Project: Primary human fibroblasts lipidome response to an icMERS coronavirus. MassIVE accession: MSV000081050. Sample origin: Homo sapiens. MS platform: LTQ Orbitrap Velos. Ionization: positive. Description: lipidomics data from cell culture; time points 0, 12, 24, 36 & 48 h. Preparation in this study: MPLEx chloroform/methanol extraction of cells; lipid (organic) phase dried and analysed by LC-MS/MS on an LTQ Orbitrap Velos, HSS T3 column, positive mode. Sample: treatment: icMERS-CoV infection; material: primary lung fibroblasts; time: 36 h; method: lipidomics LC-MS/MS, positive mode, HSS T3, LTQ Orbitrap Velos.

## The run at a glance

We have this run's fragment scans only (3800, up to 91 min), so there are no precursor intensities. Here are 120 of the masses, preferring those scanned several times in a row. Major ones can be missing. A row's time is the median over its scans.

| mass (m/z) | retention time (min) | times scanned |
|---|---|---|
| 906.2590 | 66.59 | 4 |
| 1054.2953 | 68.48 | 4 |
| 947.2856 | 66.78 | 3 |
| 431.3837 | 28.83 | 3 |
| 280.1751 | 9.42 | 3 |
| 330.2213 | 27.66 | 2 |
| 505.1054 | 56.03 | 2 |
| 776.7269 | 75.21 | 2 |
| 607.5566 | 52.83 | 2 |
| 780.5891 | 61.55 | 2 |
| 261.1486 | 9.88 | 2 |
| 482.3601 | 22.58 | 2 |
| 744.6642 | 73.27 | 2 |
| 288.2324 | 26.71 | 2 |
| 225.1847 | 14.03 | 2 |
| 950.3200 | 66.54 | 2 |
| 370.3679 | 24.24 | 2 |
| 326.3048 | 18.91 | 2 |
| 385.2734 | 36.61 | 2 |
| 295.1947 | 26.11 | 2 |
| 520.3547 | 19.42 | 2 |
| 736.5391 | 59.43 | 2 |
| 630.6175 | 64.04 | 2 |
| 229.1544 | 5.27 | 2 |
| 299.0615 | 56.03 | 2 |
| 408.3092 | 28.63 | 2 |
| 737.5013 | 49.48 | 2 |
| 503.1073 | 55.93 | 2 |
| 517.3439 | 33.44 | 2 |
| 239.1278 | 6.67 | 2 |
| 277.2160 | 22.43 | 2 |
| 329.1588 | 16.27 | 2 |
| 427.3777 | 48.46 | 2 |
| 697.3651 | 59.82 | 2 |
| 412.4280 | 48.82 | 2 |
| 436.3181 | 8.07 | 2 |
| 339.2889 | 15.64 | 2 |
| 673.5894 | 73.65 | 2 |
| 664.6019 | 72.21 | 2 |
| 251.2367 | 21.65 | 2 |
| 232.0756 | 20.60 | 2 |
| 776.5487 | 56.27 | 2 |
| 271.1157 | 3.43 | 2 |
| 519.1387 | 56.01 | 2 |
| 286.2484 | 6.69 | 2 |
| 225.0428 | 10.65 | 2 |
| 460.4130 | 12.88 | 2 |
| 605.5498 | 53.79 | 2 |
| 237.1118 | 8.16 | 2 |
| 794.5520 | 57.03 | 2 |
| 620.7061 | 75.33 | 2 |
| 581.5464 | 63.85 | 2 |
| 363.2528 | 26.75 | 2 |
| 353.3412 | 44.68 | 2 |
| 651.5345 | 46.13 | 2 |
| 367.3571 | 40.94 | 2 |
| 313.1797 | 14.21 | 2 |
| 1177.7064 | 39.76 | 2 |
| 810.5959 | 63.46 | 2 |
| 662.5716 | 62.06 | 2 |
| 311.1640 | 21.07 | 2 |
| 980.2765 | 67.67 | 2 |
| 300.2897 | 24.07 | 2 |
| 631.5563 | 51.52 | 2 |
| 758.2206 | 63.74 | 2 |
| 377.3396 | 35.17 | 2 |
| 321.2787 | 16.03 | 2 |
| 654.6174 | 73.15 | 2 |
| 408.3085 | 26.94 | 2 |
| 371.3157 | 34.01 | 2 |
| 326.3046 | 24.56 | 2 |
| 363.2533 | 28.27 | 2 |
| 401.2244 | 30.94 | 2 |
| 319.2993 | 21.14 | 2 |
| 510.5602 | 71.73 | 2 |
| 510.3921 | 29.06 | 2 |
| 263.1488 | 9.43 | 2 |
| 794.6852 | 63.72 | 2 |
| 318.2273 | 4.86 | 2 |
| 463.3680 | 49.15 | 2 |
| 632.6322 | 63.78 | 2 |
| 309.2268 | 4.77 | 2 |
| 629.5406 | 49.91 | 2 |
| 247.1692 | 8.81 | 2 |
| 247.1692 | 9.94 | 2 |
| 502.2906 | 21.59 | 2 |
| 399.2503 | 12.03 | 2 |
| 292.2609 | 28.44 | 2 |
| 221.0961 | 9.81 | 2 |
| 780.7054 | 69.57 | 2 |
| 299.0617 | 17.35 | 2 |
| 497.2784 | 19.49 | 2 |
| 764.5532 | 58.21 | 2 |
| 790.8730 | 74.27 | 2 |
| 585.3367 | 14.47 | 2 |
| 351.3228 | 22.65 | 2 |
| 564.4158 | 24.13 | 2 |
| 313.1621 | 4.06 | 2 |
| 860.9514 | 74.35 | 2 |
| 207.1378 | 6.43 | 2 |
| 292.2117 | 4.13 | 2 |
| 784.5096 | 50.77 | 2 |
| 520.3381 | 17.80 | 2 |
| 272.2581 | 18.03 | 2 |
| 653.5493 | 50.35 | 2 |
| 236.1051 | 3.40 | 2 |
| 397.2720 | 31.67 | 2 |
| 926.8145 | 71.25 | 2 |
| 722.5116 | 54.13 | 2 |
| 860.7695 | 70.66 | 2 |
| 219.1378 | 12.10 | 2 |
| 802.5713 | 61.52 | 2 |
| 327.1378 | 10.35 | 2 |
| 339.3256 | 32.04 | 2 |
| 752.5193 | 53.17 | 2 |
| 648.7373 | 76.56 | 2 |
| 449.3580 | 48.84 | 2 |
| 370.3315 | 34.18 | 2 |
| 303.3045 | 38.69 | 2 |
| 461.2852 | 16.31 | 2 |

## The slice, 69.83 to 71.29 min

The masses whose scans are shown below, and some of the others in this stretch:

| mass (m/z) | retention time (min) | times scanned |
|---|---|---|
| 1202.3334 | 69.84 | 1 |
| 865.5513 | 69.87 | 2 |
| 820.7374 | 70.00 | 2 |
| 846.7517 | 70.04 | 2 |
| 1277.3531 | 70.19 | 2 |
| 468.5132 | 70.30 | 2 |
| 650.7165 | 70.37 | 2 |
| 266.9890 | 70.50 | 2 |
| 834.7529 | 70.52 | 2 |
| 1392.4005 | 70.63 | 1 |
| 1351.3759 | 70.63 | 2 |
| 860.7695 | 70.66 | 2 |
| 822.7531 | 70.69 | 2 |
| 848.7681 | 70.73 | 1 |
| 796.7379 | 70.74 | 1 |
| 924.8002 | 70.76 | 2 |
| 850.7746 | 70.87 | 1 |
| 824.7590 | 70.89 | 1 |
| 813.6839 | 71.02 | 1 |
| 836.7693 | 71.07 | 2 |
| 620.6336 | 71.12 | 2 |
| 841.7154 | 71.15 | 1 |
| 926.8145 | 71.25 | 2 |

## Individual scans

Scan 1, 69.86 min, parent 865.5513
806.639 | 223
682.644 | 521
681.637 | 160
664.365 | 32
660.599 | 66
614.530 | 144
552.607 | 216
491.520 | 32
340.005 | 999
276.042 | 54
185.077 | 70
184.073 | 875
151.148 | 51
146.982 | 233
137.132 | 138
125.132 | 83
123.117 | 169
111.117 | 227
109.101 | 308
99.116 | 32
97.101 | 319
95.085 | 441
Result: Fragments with one fitting formula: 151.148 C11H19+, 137.132 C10H17+, 125.132 C9H17+, 123.117 C9H15+, 111.117 C8H15+, 109.101 C8H13+, 97.101 C7H13+, 95.085 C7H11+. Formula: undetermined. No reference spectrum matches.

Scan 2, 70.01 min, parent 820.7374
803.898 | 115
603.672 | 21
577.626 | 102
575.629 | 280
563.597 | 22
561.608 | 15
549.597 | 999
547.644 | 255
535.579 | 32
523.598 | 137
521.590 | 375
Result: Best ion formula, uncertain: C51H98NO6+.
Peak formulas, by exact mass: m/z 549.597 C38H77O+ | m/z 577.626 C40H81O+

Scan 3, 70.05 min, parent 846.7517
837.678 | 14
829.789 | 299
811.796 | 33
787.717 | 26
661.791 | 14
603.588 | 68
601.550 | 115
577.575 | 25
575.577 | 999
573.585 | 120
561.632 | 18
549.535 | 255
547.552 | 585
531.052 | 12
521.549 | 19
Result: Best ion formula, uncertain: C53H100NO6+. This scan alone may not settle the call.

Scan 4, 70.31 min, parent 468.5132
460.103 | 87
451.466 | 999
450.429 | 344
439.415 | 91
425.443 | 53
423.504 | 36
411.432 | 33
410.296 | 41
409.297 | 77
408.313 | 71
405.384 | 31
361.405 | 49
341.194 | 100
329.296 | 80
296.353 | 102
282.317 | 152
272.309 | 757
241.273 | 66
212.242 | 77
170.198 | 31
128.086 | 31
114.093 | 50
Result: Composition C31H66NO+; not identified further. This scan alone may not settle the call. Much of the strong signal is not assigned to this ion.

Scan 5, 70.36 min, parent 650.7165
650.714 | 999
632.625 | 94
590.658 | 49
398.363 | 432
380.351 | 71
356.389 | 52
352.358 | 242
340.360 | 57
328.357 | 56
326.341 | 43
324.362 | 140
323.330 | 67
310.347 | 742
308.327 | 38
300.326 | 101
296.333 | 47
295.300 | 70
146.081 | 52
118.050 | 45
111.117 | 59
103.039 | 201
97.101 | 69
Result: Reads as inorganic or metal-containing ion. This scan alone may not settle the call.

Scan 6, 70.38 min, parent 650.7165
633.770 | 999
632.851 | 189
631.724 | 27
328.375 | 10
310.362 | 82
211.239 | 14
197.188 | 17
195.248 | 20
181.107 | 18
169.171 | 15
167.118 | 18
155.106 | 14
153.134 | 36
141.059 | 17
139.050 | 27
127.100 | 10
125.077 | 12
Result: Reads as inorganic or metal-containing ion. This scan alone may not settle the call.

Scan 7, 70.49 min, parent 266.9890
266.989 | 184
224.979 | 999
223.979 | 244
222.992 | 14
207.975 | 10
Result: Reads as inorganic or metal-containing ion.

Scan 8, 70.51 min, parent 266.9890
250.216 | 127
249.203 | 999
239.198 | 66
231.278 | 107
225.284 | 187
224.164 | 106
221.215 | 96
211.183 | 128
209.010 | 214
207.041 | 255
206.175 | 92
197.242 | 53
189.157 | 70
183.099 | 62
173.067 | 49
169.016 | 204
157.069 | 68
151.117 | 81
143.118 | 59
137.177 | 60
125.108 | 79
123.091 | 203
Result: Reads as inorganic or metal-containing ion. This scan alone may not settle the call.

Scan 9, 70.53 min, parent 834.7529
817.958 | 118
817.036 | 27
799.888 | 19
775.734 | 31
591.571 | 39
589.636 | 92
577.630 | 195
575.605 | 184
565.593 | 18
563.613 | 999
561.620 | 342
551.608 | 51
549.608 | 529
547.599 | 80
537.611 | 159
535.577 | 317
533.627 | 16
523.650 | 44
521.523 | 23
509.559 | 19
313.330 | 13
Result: Best ion formula, uncertain: C52H100NO6+.

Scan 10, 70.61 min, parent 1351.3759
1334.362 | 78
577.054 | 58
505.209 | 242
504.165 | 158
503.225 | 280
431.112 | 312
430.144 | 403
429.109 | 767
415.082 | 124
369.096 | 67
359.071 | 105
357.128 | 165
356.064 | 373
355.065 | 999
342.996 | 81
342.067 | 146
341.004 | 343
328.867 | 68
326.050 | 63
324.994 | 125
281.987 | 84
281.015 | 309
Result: Reads as siloxane background ion. This scan alone may not settle the call.

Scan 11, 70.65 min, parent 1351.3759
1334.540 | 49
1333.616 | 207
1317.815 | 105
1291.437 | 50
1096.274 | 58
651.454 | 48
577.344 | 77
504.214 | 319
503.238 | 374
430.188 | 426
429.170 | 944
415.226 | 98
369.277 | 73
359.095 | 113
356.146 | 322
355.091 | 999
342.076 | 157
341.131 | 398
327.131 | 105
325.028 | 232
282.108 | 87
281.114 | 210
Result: Reads as siloxane background ion. This scan alone may not settle the call.

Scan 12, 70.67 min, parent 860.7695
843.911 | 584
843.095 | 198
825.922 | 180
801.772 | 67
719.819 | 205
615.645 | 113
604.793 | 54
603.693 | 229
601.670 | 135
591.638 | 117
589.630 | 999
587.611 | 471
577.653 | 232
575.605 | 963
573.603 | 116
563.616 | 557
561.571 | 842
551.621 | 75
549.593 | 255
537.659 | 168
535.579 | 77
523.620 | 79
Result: Best ion formula, uncertain: C54H102NO6+.

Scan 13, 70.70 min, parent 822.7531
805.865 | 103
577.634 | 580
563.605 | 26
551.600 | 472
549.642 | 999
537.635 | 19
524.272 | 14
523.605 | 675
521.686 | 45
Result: Composition C51H100NO6+; not identified further. This scan alone may not settle the call.

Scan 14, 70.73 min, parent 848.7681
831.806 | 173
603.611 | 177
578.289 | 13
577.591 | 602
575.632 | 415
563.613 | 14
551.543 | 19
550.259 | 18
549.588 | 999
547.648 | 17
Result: Composition C53H102NO6+; not identified further. This scan alone may not settle the call.

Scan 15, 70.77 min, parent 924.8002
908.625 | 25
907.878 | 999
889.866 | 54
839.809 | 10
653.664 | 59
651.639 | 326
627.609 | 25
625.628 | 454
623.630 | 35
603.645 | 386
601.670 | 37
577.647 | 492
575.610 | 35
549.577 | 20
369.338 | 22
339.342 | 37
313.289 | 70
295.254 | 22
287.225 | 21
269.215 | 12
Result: Best ion formula, uncertain: C59H106NO6+.

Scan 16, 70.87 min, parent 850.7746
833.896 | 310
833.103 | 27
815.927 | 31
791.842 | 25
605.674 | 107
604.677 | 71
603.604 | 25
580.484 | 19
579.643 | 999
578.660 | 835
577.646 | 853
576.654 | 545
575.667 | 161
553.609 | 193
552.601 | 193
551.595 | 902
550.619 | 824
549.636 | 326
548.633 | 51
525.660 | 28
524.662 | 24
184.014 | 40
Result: Best ion formula, uncertain: C53H102NO6+. What was isolated is the M+2 isotope of that ion.

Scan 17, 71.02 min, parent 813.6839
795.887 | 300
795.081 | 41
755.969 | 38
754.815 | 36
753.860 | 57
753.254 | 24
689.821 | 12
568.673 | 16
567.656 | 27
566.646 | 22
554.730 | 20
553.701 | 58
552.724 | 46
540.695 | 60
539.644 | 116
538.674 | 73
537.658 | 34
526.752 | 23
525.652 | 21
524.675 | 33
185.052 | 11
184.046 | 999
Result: Best ion formula, uncertain: C47H94N2O6P+. This scan alone may not settle the call. Much of the strong signal is not assigned to this ion.

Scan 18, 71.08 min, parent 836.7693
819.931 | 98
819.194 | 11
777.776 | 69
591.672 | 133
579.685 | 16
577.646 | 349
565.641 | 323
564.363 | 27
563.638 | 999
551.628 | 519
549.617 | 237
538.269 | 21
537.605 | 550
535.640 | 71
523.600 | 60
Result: Composition C52H102NO6+; not identified further. This scan alone may not settle the call.

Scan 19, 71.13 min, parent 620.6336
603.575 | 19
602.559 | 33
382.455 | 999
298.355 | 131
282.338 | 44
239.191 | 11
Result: Composition C41H82NO2+; not identified further. This scan alone may not settle the call.

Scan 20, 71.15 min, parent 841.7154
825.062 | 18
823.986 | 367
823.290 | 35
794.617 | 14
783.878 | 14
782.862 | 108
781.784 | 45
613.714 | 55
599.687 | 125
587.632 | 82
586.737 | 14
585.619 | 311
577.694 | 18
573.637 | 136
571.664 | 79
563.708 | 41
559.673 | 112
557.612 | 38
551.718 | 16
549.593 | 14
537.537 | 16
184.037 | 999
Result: A weak lead: SM 44:1;O3, C49H99N2O7P, [M+H-H2O]+.
Peak formulas, by exact mass: m/z 184.037 C4H11NO5P+

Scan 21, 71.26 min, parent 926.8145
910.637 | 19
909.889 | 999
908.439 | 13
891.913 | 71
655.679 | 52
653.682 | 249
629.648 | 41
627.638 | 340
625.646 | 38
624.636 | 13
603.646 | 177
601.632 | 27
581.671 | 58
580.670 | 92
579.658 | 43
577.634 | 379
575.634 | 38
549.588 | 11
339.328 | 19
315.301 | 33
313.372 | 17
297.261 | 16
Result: Best ion formula, uncertain: C59H108NO6+.

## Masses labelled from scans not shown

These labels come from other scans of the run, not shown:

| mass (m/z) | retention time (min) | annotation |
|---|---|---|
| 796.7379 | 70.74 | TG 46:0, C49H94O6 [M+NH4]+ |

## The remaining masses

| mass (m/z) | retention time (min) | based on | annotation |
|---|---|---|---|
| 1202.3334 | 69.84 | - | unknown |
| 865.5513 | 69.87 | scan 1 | unknown |
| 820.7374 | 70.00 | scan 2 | tentatively C51H98NO6+ |
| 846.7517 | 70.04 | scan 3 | tentatively C53H100NO6+ |
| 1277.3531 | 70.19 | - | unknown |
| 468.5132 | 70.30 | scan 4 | probably C31H66NO+ (the spectrum may be mixed) |
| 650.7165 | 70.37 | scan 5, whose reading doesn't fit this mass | unknown |
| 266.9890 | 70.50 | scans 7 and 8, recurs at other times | probably an inorganic or metal-containing ion (perhaps background, or a peak's tail) |
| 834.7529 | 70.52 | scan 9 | tentatively C52H100NO6+ |
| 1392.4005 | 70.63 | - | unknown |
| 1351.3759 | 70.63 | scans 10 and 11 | probably a siloxane background ion |
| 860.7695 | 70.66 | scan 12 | tentatively C54H102NO6+ |
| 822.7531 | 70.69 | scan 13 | probably C51H100NO6+ |
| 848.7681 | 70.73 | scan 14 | probably C53H102NO6+ |
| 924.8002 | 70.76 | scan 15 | tentatively C59H106NO6+ |
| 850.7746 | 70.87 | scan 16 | perhaps an isotope peak of C53H102NO6+ |
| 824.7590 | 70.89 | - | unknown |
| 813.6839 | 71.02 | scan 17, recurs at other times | tentatively C47H94N2O6P+ (the spectrum may be mixed) (perhaps background, or a peak's tail) |
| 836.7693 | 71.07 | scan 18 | probably C52H102NO6+ |
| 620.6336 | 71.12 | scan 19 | probably C41H82NO2+ |
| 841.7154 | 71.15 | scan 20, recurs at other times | tentatively SM 44:1;O3, C49H99N2O7P [M+H-H2O]+ (perhaps background, or a peak's tail) |
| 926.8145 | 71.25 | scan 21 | tentatively C59H108NO6+ |